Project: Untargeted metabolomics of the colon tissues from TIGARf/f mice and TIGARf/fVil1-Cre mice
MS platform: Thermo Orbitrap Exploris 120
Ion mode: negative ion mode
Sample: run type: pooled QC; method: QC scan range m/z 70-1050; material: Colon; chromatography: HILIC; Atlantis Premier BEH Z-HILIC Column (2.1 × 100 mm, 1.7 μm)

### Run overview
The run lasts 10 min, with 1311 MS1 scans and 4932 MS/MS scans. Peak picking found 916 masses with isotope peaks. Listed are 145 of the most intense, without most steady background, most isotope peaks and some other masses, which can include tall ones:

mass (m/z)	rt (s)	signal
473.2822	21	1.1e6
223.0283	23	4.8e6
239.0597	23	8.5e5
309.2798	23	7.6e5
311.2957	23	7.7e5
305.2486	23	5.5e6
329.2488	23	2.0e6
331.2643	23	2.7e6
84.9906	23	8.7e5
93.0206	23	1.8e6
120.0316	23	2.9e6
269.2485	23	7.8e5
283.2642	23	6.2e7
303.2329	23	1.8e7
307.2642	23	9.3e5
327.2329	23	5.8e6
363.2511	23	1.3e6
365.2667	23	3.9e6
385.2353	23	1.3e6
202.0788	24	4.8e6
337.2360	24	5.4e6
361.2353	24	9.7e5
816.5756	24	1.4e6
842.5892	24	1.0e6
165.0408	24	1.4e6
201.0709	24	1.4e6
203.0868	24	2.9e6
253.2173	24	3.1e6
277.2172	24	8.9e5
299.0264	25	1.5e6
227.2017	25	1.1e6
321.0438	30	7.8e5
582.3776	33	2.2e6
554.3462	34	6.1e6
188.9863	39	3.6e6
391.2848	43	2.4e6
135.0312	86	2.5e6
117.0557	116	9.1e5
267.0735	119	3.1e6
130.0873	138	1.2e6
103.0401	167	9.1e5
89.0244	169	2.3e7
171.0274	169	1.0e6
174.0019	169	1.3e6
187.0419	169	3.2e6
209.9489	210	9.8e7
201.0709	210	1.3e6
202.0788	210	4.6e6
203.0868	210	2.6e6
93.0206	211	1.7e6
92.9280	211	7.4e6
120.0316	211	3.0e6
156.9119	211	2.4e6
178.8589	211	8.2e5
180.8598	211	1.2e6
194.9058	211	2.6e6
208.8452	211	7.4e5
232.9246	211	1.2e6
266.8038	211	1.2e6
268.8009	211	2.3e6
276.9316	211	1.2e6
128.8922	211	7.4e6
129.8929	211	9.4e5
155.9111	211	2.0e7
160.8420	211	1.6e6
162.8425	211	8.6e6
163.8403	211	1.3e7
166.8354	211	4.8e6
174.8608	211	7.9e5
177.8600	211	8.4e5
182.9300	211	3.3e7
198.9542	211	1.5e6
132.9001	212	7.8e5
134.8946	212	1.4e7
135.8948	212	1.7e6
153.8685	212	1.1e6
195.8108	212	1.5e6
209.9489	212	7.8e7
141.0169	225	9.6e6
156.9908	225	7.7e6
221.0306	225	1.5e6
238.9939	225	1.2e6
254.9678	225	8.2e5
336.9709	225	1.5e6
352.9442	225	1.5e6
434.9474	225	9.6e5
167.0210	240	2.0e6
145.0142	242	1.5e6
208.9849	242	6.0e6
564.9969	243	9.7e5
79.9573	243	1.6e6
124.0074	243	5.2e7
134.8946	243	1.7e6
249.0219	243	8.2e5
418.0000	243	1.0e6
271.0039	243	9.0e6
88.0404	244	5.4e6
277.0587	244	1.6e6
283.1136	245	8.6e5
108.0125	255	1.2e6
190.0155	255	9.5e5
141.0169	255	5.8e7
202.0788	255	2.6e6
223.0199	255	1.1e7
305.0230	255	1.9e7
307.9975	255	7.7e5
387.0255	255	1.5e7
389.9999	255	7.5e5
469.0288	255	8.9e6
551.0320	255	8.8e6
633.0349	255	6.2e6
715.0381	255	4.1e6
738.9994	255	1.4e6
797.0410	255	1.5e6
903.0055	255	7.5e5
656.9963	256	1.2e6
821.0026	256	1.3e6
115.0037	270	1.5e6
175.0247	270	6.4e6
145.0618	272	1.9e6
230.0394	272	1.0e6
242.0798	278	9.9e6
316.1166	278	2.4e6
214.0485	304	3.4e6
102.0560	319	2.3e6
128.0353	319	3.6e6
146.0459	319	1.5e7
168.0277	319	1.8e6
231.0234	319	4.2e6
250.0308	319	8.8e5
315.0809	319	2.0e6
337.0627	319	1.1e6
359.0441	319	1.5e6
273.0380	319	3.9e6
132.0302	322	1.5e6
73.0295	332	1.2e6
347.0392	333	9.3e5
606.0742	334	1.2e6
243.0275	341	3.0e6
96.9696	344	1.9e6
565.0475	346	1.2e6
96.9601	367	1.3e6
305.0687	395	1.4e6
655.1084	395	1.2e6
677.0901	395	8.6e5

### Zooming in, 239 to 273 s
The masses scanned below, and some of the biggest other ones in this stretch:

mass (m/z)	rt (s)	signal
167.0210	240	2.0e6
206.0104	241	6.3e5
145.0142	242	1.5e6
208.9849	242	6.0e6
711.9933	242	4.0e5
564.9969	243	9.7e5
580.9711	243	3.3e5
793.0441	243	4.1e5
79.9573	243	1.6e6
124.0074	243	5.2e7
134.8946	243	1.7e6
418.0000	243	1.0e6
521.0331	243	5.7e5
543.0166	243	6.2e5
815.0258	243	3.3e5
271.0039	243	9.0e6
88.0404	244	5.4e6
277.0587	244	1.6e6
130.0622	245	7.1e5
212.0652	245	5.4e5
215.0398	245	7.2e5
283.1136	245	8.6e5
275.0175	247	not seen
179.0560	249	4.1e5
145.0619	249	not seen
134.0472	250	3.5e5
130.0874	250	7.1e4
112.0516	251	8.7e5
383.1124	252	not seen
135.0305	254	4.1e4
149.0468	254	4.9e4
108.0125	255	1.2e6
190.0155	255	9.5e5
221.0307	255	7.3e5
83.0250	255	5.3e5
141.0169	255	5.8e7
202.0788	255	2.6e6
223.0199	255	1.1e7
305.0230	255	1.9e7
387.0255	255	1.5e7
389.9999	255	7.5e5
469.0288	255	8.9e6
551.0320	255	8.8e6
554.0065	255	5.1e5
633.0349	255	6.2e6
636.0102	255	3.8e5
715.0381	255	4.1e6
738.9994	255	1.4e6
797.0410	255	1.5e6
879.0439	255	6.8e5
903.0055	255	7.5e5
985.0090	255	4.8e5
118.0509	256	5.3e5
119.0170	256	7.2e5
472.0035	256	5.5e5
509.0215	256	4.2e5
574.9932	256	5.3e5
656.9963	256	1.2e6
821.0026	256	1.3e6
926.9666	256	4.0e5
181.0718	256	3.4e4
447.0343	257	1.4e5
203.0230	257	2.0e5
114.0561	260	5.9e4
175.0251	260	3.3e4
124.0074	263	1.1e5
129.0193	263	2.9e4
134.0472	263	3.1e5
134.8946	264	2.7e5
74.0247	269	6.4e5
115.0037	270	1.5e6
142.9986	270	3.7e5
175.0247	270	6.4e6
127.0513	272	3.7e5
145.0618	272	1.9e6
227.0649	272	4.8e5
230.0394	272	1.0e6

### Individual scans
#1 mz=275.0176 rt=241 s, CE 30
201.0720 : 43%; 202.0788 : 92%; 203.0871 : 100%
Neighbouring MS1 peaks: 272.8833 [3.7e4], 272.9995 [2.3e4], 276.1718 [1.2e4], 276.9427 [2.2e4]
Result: Ion formula C6H12O10P-; adduct and structure open. Some main peaks are unassigned, so the spectrum may be mixed.

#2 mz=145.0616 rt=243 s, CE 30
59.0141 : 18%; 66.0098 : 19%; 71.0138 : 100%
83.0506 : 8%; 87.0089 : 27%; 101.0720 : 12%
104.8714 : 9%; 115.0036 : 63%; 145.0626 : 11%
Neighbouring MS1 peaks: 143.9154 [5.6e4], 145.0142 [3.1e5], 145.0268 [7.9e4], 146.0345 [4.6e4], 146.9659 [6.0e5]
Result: C5H9N2O3-; most likely C5H10N2O3 as [M-H]-. No structure assigned. Class: Carboxylic acids and derivatives.
Peak formulas, by exact mass:
59.0141 C2H3O2- (loss of C3H6N2O)
71.0138 C3H3O2- (loss of C2H6N2O)
87.0089 C3H3O3- (loss of C2H6N2)
101.0720 C4H9N2O- (loss of CO2)
145.0626 precursor
Chance of each structure for C5H10N2O3 [M-H]-:
Ala-gly, CC(N)C(=O)NCC(=O)O: 37%
Glutamine, NC(=O)CCC(N)C(=O)O: 8%
something else: 55%

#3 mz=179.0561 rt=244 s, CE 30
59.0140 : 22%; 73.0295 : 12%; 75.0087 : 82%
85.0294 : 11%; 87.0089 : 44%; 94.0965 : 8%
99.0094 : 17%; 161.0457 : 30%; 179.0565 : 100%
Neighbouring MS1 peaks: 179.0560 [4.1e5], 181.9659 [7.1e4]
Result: C6H11O6-; most likely C6H12O6 as [M-H]-. No structure assigned.
Peak formulas, by exact mass:
59.0140 C2H3O2-
73.0295 C3H5O2-
75.0087 C2H3O3-
85.0294 C4H5O2- (loss of C2H6O4)
87.0089 C3H3O3- (loss of C3H8O3)
99.0094 C4H3O3-
161.0457 C6H9O5- (loss of H2O)
179.0565 precursor
Chance of each structure for C6H12O6 [M-H]-:
2,3,4,5-tetrahydroxyhexanoic acid, CC(O)C(O)C(O)C(O)C(=O)O: 26%
myo-Inositol, OC1C(O)C(O)C(O)C(O)C1O: 20%
something else: 54%

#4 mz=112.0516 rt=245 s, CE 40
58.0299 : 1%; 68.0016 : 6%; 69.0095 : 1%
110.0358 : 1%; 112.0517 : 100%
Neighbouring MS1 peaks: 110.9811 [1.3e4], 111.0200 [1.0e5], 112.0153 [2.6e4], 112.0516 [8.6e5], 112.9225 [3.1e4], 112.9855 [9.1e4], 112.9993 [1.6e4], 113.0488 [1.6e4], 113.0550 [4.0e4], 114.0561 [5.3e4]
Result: C4H6N3O-; most likely C4H7N3O as [M-H]-. No structure assigned.
Peak formulas, by exact mass:
58.0299 C2H4NO- (loss of C2H2N2)
68.0016 C2N2O-•
69.0095 C2HN2O- (loss of C2H5N)
112.0517 precursor
Chance of each structure for C4H7N3O [M-H]-:
Creatinine, CN1CC(=O)NC1=N: 16%
3-cyano-1,1-dimethylurea, CN(C)C(=O)NC#N: 16%
something else: 68%

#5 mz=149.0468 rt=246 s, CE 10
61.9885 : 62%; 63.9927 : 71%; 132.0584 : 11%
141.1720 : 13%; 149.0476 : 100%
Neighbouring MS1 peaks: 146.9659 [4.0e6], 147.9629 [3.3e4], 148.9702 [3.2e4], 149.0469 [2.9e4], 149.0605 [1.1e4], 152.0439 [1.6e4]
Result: Ion formula probably C6H5N4O-. Some main peaks are unassigned, so the spectrum may be mixed. The spectrum may be mixed.

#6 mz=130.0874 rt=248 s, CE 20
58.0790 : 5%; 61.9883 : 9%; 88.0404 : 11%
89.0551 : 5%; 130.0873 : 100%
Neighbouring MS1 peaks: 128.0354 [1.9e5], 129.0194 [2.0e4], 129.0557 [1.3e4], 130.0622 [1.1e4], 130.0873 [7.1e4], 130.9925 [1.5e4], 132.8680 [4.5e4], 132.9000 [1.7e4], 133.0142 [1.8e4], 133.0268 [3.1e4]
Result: Ion formula C6H12NO2-; adduct and structure open.
Peak formulas, by exact mass:
88.0404 C3H6NO2- (loss of C3H6)
130.0873 precursor

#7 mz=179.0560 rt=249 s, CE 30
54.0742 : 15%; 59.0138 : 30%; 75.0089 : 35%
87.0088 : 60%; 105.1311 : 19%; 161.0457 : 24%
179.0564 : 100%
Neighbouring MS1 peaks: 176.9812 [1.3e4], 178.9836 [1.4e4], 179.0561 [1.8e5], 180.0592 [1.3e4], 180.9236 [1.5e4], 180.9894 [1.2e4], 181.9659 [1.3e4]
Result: C6H11O6-; most likely C6H12O6 as [M-H]-. No structure assigned.
Peak formulas, by exact mass:
59.0138 C2H3O2-
75.0089 C2H3O3-
87.0088 C3H3O3- (loss of C3H8O3)
161.0457 C6H9O5- (loss of H2O)
179.0564 precursor
Chance of each structure for C6H12O6 [M-H]-:
2,3,4,5-tetrahydroxyhexanoic acid, CC(O)C(O)C(O)C(O)C(=O)O: 25%
myo-Inositol, OC1C(O)C(O)C(O)C(O)C1O: 20%
something else: 55%

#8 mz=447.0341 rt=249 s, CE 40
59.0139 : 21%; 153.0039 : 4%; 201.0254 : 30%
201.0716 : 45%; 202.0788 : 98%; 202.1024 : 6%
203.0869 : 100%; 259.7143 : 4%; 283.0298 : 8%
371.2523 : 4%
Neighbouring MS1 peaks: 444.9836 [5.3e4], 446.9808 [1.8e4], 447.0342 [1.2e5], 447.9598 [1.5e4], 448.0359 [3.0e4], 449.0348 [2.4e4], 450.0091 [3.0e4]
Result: Low-mass fragments fit 59.0139 C2H3O2-. No confident formula. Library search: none.

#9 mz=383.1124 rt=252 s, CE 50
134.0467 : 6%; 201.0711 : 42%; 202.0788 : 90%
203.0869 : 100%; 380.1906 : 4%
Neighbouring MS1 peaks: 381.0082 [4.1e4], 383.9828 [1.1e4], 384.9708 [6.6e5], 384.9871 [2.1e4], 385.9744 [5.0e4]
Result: Tentative formulas, best first: C21H19O7-, score 0.33; C21H24BrN2-, score 0.31. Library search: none.

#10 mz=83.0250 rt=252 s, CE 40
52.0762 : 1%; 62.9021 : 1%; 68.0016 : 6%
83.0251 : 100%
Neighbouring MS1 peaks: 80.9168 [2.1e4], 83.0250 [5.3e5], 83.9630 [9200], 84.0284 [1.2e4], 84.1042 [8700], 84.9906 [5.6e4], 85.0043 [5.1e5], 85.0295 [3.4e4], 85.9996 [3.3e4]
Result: C3H3N2O-; most likely C3H4N2O as [M-H]-. No structure assigned.
Peak formulas, by exact mass:
68.0016 C2N2O-•
83.0251 precursor

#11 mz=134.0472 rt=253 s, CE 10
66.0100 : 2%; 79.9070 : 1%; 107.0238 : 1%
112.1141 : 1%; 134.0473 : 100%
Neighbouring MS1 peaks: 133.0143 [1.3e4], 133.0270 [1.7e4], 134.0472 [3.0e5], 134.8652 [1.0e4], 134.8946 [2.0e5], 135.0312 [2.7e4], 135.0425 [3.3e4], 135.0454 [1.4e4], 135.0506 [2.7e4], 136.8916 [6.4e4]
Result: Ion formula C5H4N5-; adduct and structure open.

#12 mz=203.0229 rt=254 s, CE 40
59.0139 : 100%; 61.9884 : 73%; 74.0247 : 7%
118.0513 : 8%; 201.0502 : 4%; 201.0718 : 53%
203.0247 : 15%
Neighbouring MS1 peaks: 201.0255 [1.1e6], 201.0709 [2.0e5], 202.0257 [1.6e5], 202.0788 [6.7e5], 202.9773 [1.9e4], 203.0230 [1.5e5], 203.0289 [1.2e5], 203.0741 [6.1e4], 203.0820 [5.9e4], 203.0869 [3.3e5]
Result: Low-mass fragments fit 74.0247 C2H4NO2-, 59.0139 C2H3O2-. No confident formula. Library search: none. The spectrum may be mixed.

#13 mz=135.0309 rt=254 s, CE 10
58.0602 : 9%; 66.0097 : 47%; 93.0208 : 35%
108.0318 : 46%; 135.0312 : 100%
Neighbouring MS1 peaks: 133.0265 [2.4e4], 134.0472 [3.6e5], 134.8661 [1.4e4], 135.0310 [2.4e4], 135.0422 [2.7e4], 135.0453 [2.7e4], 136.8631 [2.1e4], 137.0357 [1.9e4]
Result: Ion formula C5H3N4O-; adduct and structure open.

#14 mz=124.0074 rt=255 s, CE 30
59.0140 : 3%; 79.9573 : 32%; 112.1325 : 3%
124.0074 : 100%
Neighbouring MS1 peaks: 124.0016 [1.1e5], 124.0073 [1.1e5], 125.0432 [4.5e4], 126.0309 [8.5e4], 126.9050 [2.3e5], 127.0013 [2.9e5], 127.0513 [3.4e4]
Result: C2H6NO3S-; most likely C2H7NO3S as [M-H]-. No structure assigned.
Peak formulas, by exact mass:
59.0140 C2H3O2- (loss of H3NOS)
124.0074 precursor
Chance of each structure for C2H7NO3S [M-H]-:
Taurine, NCCS(=O)(=O)O: 49%
dimethylsulfamic acid, CN(C)S(=O)(=O)O: 3%
something else: 48%

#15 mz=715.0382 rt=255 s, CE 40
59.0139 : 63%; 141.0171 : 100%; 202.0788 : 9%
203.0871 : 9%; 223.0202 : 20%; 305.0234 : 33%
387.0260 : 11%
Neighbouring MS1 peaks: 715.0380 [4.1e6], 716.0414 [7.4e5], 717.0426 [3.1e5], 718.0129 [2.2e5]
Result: Probably not a sample metabolite as such: salt cluster ion, C18H27O18Na8-.

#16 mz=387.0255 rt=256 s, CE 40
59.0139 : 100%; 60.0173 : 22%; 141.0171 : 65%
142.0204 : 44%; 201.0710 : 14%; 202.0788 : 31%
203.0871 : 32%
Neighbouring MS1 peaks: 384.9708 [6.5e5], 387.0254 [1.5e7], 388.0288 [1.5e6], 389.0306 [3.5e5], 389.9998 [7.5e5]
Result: Probably not a sample metabolite as such: salt cluster ion, C10H15O10Na4-.

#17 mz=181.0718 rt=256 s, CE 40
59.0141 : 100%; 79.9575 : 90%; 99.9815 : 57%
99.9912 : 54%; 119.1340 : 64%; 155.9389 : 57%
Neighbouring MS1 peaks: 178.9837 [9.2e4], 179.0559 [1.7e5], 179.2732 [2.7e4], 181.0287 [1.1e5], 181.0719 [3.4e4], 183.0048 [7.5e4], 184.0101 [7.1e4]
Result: C6H13O6-; most likely C6H14O6 as [M-H]-. No structure assigned. The spectrum may be mixed.

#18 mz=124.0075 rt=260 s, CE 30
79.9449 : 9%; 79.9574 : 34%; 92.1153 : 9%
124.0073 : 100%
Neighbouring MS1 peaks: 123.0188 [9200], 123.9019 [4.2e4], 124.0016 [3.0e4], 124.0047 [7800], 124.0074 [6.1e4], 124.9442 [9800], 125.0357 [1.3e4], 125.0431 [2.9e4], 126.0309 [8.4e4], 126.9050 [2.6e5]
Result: C2H6NO3S-; most likely C2H7NO3S as [M-H]-. No structure assigned.
Chance of each structure for C2H7NO3S [M-H]-:
Taurine, NCCS(=O)(=O)O: 49%
dimethylsulfamic acid, CN(C)S(=O)(=O)O: 3%
N-hydroxyethanesulfonimidic acid, CCS(=O)(O)=NO: 3%
something else: 45%

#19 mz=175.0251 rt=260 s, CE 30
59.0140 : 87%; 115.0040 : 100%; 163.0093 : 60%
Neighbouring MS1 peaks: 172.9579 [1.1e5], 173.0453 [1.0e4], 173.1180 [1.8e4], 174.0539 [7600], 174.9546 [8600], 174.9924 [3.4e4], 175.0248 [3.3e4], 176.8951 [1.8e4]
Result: Ion formula C6H7O6-; adduct and structure open.
Peak formulas, by exact mass:
59.0140 C2H3O2-
115.0040 C4H3O4- (loss of C2H4O2)

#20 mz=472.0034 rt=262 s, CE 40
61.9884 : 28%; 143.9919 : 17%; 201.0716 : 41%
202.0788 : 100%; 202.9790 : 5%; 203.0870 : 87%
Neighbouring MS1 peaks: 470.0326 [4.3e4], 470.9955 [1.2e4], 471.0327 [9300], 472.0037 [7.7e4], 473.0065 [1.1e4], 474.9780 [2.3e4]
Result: Probably not a sample metabolite as such: copper adduct ion, CuC14H16N3O10Na-.

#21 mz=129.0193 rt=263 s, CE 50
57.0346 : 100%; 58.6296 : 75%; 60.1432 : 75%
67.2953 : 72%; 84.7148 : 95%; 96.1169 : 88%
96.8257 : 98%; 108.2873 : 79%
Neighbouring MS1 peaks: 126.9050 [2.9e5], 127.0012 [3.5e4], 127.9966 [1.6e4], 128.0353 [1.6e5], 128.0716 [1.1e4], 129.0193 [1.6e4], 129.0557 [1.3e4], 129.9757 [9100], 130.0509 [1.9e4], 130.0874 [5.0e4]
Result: Ion formula C5H5O4-; adduct and structure open. This ion alone may not settle the call. Some main peaks are unassigned, so the spectrum may be mixed.

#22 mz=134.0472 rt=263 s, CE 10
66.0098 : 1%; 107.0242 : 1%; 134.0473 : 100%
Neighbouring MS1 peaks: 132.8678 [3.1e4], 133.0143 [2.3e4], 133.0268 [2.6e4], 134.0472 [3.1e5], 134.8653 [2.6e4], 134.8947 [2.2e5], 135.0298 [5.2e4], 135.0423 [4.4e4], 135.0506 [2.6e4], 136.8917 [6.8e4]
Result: Ion formula C5H4N5-; adduct and structure open.

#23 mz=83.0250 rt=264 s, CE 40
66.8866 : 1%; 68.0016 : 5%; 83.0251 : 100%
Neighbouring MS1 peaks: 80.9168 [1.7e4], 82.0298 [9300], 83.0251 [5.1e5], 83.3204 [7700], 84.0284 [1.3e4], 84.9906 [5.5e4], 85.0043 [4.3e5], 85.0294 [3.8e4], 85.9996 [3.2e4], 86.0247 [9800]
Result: C3H3N2O-; most likely C3H4N2O as [M-H]-. No structure assigned. This scan alone may not settle the call.
Peak formulas, by exact mass:
68.0016 C2N2O-•
83.0251 precursor

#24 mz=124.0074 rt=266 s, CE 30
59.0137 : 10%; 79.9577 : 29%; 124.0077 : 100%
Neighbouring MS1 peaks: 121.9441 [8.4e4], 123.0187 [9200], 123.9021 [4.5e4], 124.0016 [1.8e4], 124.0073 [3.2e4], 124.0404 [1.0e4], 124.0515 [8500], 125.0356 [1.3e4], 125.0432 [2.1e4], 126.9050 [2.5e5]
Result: C2H6NO3S-; most likely C2H7NO3S as [M-H]-. No structure assigned.
Peak formulas, by exact mass:
59.0137 C2H3O2- (loss of H3NOS)
124.0077 precursor
Chance of each structure for C2H7NO3S [M-H]-:
Taurine, NCCS(=O)(=O)O: 13%
dimethylsulfamic acid, CN(C)S(=O)(=O)O: 7%
something else: 80%

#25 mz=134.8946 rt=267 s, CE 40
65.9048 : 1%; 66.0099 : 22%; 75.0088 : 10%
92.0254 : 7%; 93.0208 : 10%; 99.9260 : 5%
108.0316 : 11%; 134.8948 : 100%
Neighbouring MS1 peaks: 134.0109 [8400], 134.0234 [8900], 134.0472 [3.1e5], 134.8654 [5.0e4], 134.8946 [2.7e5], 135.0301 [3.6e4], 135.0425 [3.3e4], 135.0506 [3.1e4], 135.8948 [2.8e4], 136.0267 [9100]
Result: No confident formula. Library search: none.

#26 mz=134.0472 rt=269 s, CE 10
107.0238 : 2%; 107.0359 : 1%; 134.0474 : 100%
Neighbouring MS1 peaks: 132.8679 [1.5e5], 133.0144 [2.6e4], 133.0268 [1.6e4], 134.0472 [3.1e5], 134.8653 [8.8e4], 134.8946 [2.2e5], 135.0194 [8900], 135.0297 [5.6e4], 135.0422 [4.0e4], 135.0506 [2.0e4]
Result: Ion formula C5H4N5-; adduct and structure open.
Peak formulas, by exact mass:
107.0359 C4H3N4- (loss of HCN)
134.0474 precursor

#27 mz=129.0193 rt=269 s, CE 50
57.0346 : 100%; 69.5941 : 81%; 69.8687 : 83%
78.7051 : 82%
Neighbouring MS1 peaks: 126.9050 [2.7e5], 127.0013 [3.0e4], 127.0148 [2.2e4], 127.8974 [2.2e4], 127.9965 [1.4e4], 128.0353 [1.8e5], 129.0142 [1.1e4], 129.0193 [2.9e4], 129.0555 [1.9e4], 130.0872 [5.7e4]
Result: Ion formula C5H5O4-; adduct and structure open. This scan alone may not settle the call. Some main peaks are unassigned, so the spectrum may be mixed. The spectrum may be mixed.

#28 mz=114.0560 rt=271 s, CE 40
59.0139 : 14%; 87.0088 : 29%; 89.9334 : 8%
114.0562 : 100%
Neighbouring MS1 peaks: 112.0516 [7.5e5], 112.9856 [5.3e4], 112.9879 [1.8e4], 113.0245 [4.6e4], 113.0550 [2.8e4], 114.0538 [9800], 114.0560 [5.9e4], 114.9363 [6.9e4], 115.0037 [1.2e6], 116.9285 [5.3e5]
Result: C5H8NO2-; most likely C5H9NO2 as [M-H]-. No structure assigned.

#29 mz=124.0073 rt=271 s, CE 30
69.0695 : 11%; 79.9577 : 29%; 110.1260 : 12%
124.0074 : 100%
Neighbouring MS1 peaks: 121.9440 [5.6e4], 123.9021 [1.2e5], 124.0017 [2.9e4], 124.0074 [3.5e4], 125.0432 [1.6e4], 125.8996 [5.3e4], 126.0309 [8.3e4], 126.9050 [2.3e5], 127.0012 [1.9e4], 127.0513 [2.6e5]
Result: C2H6NO3S-; most likely C2H7NO3S as [M-H]-. No structure assigned.
Chance of each structure for C2H7NO3S [M-H]-:
Taurine, NCCS(=O)(=O)O: 49%
N-hydroxyethanesulfonimidic acid, CCS(=O)(O)=NO: 6%
dimethylsulfamic acid, CN(C)S(=O)(=O)O: 4%
something else: 41%

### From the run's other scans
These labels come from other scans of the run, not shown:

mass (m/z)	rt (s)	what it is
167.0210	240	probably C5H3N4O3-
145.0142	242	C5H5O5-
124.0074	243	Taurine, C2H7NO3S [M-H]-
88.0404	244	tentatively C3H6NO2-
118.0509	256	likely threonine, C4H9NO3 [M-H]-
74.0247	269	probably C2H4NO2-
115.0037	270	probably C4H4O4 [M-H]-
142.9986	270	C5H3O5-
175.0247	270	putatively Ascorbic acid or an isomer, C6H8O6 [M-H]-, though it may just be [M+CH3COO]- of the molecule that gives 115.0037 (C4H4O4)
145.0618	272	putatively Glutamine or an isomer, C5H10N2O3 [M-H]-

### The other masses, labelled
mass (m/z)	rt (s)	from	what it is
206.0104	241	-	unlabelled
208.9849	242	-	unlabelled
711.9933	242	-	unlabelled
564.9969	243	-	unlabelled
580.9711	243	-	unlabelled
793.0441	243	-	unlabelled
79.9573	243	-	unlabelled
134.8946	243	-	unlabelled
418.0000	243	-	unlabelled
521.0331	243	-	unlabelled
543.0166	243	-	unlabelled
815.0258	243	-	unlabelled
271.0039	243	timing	probably [2M+Na-2H]- of the molecule that gives 124.0074 (Taurine)
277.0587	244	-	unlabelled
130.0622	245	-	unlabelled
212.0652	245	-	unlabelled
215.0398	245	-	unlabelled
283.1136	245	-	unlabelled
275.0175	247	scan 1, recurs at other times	probably C6H12O10P- (the spectrum may be mixed) (not in the survey scan, so doubtful) (perhaps background, or a peak's tail)
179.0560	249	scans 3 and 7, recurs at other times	probably C6H12O6 [M-H]- (perhaps background, or a peak's tail)
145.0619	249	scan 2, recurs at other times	probably C5H10N2O3 [M-H]- (not in the survey scan, so doubtful) (perhaps background, or a peak's tail)
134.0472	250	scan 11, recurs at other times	C5H4N5- (perhaps background, or a peak's tail)
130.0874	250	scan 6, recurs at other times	C6H12NO2- (perhaps background, or a peak's tail)
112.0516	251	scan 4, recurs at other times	probably C4H7N3O [M-H]- (perhaps background, or a peak's tail)
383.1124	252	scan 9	unlabelled
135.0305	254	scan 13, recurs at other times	C5H3N4O- (perhaps background, or a peak's tail)
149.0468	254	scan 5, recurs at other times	tentatively C6H5N4O- (the spectrum may be mixed) (perhaps background, or a peak's tail)
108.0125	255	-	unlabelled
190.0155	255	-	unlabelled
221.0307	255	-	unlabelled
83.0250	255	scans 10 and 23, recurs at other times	probably C3H4N2O [M-H]- (perhaps background, or a peak's tail)
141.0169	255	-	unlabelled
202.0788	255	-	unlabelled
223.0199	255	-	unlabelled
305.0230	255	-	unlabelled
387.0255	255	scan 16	probably a salt cluster ion
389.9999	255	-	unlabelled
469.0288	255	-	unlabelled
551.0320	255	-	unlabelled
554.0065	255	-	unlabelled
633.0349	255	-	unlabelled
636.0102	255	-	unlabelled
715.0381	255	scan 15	probably a salt cluster ion
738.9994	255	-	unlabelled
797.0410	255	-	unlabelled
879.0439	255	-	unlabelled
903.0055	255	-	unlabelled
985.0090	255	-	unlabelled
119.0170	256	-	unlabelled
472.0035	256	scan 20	probably a copper adduct ion
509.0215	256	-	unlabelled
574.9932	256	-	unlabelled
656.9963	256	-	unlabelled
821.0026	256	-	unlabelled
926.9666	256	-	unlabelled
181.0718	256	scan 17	probably C6H14O6 [M-H]- (the spectrum may be mixed)
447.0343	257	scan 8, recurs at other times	unlabelled (perhaps background, or a peak's tail)
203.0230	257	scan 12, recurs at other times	unlabelled (perhaps background, or a peak's tail)
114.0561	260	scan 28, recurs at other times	probably C5H9NO2 [M-H]- (perhaps background, or a peak's tail)
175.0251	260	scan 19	C6H7O6-
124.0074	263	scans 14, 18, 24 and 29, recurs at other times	probably C2H7NO3S [M-H]- (perhaps background, or a peak's tail)
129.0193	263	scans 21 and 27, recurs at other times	probably C5H5O4- (the spectrum may be mixed) (perhaps background, or a peak's tail)
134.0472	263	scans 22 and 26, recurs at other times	C5H4N5- (perhaps background, or a peak's tail)
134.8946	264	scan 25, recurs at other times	unlabelled (perhaps background, or a peak's tail)
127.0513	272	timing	probably [M-H-H2O]- of the molecule that gives 145.0618 (putatively Glutamine or an isomer)
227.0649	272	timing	probably [M-H+CH3COONa]- of the molecule that gives 145.0618 (putatively Glutamine or an isomer)
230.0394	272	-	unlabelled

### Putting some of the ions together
- At 243 s, 2 masses probably come from one molecule, Taurine (C2H7NO3S): 124.0074 [M-H]- and 271.0039 [2M+Na-2H]-.
- At 272 s, 3 masses probably come from one molecule, putatively Glutamine or an isomer (C5H10N2O3): 145.0618 [M-H]-, 227.0649 [M-H+CH3COONa]- and 127.0513 [M-H-H2O]-.